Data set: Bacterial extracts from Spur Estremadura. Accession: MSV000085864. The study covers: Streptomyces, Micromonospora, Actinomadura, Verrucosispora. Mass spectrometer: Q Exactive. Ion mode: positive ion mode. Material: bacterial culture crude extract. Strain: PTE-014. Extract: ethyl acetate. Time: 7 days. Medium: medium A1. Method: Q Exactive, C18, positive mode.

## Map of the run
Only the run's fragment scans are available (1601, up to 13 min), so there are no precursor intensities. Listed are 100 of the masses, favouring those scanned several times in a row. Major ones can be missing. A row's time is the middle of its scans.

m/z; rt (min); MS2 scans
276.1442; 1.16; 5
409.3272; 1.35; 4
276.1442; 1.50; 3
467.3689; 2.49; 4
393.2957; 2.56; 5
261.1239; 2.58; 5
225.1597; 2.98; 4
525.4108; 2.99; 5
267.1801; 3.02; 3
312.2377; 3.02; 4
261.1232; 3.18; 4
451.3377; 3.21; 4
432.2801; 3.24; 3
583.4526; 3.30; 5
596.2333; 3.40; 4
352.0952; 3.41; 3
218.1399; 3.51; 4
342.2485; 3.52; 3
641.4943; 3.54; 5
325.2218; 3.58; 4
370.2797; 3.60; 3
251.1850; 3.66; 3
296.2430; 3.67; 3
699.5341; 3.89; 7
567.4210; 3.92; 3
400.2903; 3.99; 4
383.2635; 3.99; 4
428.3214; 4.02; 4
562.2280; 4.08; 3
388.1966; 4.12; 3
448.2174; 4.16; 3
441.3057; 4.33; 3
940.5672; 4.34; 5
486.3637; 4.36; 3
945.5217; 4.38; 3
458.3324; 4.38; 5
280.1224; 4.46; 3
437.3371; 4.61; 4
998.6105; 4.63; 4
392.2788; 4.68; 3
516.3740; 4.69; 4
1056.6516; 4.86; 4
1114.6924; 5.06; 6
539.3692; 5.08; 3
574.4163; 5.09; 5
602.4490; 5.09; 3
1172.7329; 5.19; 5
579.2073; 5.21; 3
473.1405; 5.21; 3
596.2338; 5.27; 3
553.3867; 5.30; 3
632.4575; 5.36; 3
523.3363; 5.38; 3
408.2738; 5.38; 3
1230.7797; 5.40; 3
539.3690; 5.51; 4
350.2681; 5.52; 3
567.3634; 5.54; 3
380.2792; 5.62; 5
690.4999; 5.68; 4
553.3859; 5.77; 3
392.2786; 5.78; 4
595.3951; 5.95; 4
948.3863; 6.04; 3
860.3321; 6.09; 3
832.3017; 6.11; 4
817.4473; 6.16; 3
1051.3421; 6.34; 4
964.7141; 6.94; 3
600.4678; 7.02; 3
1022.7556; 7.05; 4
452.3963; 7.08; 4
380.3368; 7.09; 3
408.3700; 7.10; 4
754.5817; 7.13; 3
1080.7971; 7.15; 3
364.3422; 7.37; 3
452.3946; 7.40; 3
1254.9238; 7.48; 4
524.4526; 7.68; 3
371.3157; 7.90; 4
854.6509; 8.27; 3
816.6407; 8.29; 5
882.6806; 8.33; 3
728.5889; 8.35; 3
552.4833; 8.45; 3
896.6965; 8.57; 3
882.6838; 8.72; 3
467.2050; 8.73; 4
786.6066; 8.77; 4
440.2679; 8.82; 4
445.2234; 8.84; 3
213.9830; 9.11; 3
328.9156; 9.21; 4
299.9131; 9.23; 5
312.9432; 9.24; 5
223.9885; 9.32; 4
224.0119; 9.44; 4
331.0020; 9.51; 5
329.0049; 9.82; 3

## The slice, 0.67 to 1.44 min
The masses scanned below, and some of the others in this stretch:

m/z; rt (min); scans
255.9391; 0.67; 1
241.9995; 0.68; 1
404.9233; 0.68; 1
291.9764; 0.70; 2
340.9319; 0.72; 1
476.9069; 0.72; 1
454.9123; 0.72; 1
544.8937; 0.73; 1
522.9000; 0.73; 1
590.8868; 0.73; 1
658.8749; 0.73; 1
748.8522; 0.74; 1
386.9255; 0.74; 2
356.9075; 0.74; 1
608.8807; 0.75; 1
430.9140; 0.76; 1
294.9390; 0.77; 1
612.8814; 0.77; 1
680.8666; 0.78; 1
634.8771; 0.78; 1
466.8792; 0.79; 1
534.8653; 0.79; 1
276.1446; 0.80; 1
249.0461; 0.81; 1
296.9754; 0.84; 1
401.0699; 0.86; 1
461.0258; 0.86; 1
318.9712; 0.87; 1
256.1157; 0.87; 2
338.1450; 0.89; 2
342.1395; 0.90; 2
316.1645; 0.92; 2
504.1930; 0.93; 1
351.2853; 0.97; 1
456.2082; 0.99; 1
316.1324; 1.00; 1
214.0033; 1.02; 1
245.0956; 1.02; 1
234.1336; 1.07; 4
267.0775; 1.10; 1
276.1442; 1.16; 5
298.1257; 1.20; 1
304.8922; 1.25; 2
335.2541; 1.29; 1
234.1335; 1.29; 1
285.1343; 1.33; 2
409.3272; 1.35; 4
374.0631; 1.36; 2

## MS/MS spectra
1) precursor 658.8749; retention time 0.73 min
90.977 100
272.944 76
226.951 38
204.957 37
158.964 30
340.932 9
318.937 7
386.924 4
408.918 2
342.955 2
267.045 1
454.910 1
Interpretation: Reads as inorganic or metal-containing ion.

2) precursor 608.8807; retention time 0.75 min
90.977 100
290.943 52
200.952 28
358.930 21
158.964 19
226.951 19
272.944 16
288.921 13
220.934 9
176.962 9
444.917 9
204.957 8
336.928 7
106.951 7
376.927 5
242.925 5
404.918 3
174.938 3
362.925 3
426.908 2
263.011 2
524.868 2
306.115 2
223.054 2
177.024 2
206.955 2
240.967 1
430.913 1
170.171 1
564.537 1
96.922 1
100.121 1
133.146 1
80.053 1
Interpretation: Reads as inorganic or metal-containing ion.

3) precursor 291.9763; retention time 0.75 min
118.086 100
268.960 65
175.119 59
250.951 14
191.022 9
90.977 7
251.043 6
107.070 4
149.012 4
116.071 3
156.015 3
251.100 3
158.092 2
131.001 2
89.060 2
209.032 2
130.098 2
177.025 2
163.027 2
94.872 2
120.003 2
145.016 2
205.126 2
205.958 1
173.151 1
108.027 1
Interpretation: Reads as inorganic or metal-containing ion. This scan alone may not settle the call.

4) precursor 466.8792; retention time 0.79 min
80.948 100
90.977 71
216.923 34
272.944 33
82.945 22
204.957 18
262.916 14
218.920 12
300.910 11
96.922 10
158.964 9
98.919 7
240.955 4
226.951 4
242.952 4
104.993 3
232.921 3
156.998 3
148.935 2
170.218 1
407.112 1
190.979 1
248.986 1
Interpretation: Reads as inorganic or metal-containing ion.

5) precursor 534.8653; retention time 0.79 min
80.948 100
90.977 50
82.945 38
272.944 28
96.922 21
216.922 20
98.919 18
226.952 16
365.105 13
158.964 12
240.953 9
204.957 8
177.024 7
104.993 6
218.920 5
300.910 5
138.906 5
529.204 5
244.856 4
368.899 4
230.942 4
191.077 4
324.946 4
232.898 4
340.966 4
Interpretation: Reads as inorganic or metal-containing ion.

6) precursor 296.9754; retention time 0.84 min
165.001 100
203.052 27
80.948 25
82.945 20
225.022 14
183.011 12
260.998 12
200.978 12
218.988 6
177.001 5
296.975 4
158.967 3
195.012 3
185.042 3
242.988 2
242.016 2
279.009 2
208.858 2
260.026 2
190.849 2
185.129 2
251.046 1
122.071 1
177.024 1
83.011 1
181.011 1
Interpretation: Mass differences fit HCl to 260.998. Tentative formulas, best first: C10H11Cl2O4S+ 0.11.

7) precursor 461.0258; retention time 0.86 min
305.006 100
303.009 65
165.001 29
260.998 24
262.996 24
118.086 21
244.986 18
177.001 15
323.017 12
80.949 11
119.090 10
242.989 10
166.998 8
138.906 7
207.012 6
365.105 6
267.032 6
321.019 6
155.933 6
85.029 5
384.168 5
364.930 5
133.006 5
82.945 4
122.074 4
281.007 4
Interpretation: Small ions: 118.086 C5H12NO2+, 85.029 C4H5O2+. Tentative formulas, best first: C12H18N2O13PS+ 0.18.

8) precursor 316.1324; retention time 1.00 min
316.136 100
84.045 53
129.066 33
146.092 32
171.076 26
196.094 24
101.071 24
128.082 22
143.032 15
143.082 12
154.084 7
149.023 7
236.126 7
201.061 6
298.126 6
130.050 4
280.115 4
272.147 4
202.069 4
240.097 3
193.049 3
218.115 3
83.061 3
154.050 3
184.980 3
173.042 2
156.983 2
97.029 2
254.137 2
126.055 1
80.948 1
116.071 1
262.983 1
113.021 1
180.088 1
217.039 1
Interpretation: Small ions: 171.076 C7H11N2O3+, 130.050 C5H8NO3+, 101.071 C4H9N2O+, 84.045 C4H6NO+.

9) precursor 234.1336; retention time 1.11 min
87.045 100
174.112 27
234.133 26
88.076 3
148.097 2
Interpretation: [M+H]+ of C10H19NO5; best candidate, uncertain: 2-[2-acetyloxyethyl(2-hydroxyethyl)amino]ethyl acetate, CC(=O)OCCN(CCO)CCOC(C)=O. Class: Carboxylic acids and derivatives.
Fragment ions:
  87.045 C4H7O2+
  174.112 C8H16NO3+
  234.133 C10H20NO5+ precursor
Candidates for C10H19NO5 [M+H]+, with the chance of each:
  2-[2-acetyloxyethyl(2-hydroxyethyl)amino]ethyl acetate, CC(=O)OCCN(CCO)CCOC(C)=O: 64%
  other: 36%

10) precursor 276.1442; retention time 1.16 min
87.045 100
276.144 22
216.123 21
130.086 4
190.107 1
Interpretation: Likely 2-[bis(2-acetyloxyethyl)amino]ethyl acetate, CC(=O)OCCN(CCOC(C)=O)CCOC(C)=O (C12H21NO6, [M+H]+). Class: Carboxylic acids and derivatives.
Fragment ions:
  87.045 C4H7O2+ (piece *CCOC(C)=O)
  216.123 C10H18NO4+ (piece *CCN(CCOC(C)=O)CCOC(C)=O)
  276.144 C12H22NO6+ precursor
Candidates for C12H21NO6 [M+H]+, with the chance of each:
  2-[bis(2-acetyloxyethyl)amino]ethyl acetate, CC(=O)OCCN(CCOC(C)=O)CCOC(C)=O: 76%
  other: 24%

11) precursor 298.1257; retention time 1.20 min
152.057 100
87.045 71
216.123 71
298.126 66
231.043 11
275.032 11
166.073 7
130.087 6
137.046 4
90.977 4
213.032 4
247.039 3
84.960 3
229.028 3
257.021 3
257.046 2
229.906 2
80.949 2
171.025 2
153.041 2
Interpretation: Comes out with scan 10, and together they fit one molecule, C12H21NO6, as [M+H]+ there and [M+Na]+ here. Likely 2-[bis(2-acetyloxyethyl)amino]ethyl acetate, CC(=O)OCCN(CCOC(C)=O)CCOC(C)=O (C12H21NO6, [M+Na]+).
Fragment ions:
  87.045 C4H7O2+ (piece *CCOC(C)=O)
  130.087 C6H12NO2+
  152.057 C4H10NO5+
  216.123 C10H18NO4+ (piece *CCN(CCOC(C)=O)CCOC(C)=O)
  298.126 C12H21NNaO6+ precursor
Candidates for C12H21NO6 [M+Na]+, with the chance of each:
  2-[bis(2-acetyloxyethyl)amino]ethyl acetate, CC(=O)OCCN(CCOC(C)=O)CCOC(C)=O: 73%
  other: 27%

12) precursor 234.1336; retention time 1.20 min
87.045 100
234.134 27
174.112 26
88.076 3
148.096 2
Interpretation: [M+H]+ of C10H19NO5; best candidate, uncertain: 2-[2-acetyloxyethyl(2-hydroxyethyl)amino]ethyl acetate, CC(=O)OCCN(CCO)CCOC(C)=O. Class: Carboxylic acids and derivatives.
Fragment ions:
  87.045 C4H7O2+
  174.112 C8H16NO3+
  234.134 C10H20NO5+ precursor
Candidates for C10H19NO5 [M+H]+, with the chance of each:
  2-[2-acetyloxyethyl(2-hydroxyethyl)amino]ethyl acetate, CC(=O)OCCN(CCO)CCOC(C)=O: 64%
  other: 36%

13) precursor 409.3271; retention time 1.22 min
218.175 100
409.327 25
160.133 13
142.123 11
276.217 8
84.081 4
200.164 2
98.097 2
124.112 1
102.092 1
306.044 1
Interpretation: Likely formula C20H44N2O6 ([M+H]+, ion C20H45N2O6+).
Fragment ions:
  84.081 C5H10N+
  142.123 C8H16NO+
  160.133 C8H18NO2+
  218.175 C11H24NO3+
  276.217 C14H30NO4+
  409.327 C20H45N2O6+ precursor
Candidates for C20H44N2O6 [M+H]+, with the chance of each:
  CC(O)COC(C)CN(CCN(CC(C)O)CC(C)OCC(C)O)CC(C)O (in silico): 10%
  other: 90%

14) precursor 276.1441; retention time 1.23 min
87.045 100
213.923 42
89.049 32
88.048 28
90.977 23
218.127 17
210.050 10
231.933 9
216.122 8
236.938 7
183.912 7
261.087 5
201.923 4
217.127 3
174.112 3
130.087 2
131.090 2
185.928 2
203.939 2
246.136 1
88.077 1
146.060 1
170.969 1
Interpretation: Tentative composition C12H22NO6+.

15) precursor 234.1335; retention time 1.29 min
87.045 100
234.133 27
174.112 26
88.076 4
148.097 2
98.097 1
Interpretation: [M+H]+ of C10H19NO5; best candidate, uncertain: 2-[2-acetyloxyethyl(2-hydroxyethyl)amino]ethyl acetate, CC(=O)OCCN(CCO)CCOC(C)=O. Class: Carboxylic acids and derivatives.
Fragment ions:
  87.045 C4H7O2+
  174.112 C8H16NO3+
  234.133 C10H20NO5+ precursor
Candidates for C10H19NO5 [M+H]+, with the chance of each:
  2-[2-acetyloxyethyl(2-hydroxyethyl)amino]ethyl acetate, CC(=O)OCCN(CCO)CCOC(C)=O: 64%
  other: 36%

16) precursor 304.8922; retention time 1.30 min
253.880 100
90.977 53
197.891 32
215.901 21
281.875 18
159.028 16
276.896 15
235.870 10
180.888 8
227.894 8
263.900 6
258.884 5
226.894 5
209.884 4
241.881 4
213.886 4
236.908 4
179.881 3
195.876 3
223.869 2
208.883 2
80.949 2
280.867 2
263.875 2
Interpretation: Reads as inorganic or metal-containing ion.

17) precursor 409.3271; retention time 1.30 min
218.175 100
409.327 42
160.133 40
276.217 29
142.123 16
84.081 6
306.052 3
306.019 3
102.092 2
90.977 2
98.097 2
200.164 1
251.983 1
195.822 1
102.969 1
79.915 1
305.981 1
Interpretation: Likely formula C20H44N2O6 ([M+H]+, ion C20H45N2O6+).
Fragment ions:
  84.081 C5H10N+
  142.123 C8H16NO+
  160.133 C8H18NO2+
  218.175 C11H24NO3+
  276.217 C14H30NO4+
  409.327 C20H45N2O6+ precursor
Candidates for C20H44N2O6 [M+H]+, with the chance of each:
  CC(O)COC(C)CN(CCN(CC(C)O)CC(C)OCC(C)O)CC(C)O (in silico): 10%
  other: 90%

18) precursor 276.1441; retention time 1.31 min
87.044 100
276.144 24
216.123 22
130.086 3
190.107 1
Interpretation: Likely 2-[bis(2-acetyloxyethyl)amino]ethyl acetate, CC(=O)OCCN(CCOC(C)=O)CCOC(C)=O (C12H21NO6, [M+H]+). Class: Carboxylic acids and derivatives.
Fragment ions:
  87.044 C4H7O2+ (piece *CCOC(C)=O)
  216.123 C10H18NO4+ (piece *CCN(CCOC(C)=O)CCOC(C)=O)
  276.144 C12H22NO6+ precursor
Candidates for C12H21NO6 [M+H]+, with the chance of each:
  2-[bis(2-acetyloxyethyl)amino]ethyl acetate, CC(=O)OCCN(CCOC(C)=O)CCOC(C)=O: 76%
  other: 24%

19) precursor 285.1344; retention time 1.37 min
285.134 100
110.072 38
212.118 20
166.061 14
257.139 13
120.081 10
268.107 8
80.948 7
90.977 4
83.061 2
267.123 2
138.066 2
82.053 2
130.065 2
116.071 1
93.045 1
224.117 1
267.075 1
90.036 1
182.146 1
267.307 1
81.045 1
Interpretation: [M+H]+ of C15H16N4O2; probably CYCLO(-HIS-PHE), O=C1NC(Cc2cnc[nH]2)C(=O)NC1Cc1ccccc1 or a near isomer. Class: Carboxylic acids and derivatives.
Fragment ions:
  83.061 C4H7N2+
  110.072 C5H8N3+
  120.081 C8H10N+
  130.065 C9H8N+
  138.066 C6H8N3O+
  166.061 C7H8N3O2+
  212.118 C13H14N3+
  257.139 C14H17N4O+
  267.123 C15H15N4O+
  268.107 C15H14N3O2+
  285.134 C15H17N4O2+ precursor

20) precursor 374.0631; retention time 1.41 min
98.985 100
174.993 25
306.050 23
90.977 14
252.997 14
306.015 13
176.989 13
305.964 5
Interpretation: Tentative formulas, best first: C12H18NNaO9P+ 0.10.

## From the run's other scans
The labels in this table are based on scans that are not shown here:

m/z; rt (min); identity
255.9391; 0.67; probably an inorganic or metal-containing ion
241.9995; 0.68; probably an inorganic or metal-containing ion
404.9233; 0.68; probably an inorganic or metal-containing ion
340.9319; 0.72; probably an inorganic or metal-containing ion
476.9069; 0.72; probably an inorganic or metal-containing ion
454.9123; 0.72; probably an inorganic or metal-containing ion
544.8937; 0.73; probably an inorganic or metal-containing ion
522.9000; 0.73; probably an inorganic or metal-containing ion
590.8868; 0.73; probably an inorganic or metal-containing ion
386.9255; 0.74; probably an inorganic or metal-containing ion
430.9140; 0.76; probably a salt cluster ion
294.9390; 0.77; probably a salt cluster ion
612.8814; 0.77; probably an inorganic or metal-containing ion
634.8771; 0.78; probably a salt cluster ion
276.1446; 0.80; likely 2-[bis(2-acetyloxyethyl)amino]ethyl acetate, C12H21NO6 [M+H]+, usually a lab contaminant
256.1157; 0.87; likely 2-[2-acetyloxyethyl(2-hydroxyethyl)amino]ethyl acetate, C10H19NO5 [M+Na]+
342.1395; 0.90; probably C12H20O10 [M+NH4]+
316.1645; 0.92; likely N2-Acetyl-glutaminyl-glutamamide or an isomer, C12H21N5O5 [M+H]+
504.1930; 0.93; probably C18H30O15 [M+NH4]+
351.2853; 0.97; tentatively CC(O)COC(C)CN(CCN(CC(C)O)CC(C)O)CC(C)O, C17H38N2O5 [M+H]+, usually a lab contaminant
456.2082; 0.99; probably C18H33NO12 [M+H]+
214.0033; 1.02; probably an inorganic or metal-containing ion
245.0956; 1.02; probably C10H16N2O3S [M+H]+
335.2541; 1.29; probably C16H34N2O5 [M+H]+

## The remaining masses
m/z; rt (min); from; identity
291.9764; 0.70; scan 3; probably an inorganic or metal-containing ion
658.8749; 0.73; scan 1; probably an inorganic or metal-containing ion
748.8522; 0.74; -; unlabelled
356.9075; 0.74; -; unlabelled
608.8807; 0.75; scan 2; probably an inorganic or metal-containing ion
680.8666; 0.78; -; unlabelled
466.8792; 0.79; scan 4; probably an inorganic or metal-containing ion
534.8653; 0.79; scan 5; probably an inorganic or metal-containing ion
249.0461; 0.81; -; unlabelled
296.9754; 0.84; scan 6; unlabelled
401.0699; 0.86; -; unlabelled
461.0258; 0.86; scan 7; unlabelled
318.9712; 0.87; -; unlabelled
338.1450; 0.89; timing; probably [M+Na]+ of the molecule that gives 316.1645 (likely N2-Acetyl-glutaminyl-glutamamide or an isomer)
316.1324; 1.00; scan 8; unlabelled
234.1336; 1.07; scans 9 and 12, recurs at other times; tentatively 2-[2-acetyloxyethyl(2-hydroxyethyl)amino]ethyl acetate, C10H19NO5 [M+H]+ (perhaps background, or a peak's tail)
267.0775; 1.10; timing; probably [M+Na]+ of the molecule that gives 245.0956 (C10H16N2O3S)
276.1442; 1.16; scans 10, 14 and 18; likely 2-[bis(2-acetyloxyethyl)amino]ethyl acetate, C12H21NO6 [M+H]+, usually a lab contaminant
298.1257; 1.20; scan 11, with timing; probably [M+Na]+ of the molecule that gives 276.1442 (likely 2-[bis(2-acetyloxyethyl)amino]ethyl acetate), usually a lab contaminant
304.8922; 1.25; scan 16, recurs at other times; probably an inorganic or metal-containing ion (perhaps background, or a peak's tail)
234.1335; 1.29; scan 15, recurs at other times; tentatively 2-[2-acetyloxyethyl(2-hydroxyethyl)amino]ethyl acetate, C10H19NO5 [M+H]+ (perhaps background, or a peak's tail)
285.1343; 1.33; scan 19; likely CYCLO(-HIS-PHE) or an isomer, C15H16N4O2 [M+H]+
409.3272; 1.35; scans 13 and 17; probably C20H44N2O6 [M+H]+
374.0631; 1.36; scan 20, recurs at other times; unlabelled (perhaps background, or a peak's tail)

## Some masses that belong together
- At 0.92 min, 2 masses probably come from one molecule, likely N2-Acetyl-glutaminyl-glutamamide or an isomer (C12H21N5O5): 316.1645 [M+H]+ and 338.1450 [M+Na]+.
- At 1.02 min, 2 masses probably come from one molecule, C10H16N2O3S: 245.0956 [M+H]+ and 267.0775 [M+Na]+.
- At 1.16 min, 2 masses probably come from one molecule, likely 2-[bis(2-acetyloxyethyl)amino]ethyl acetate (C12H21NO6), usually a lab contaminant: 276.1442 [M+H]+ and 298.1257 [M+Na]+.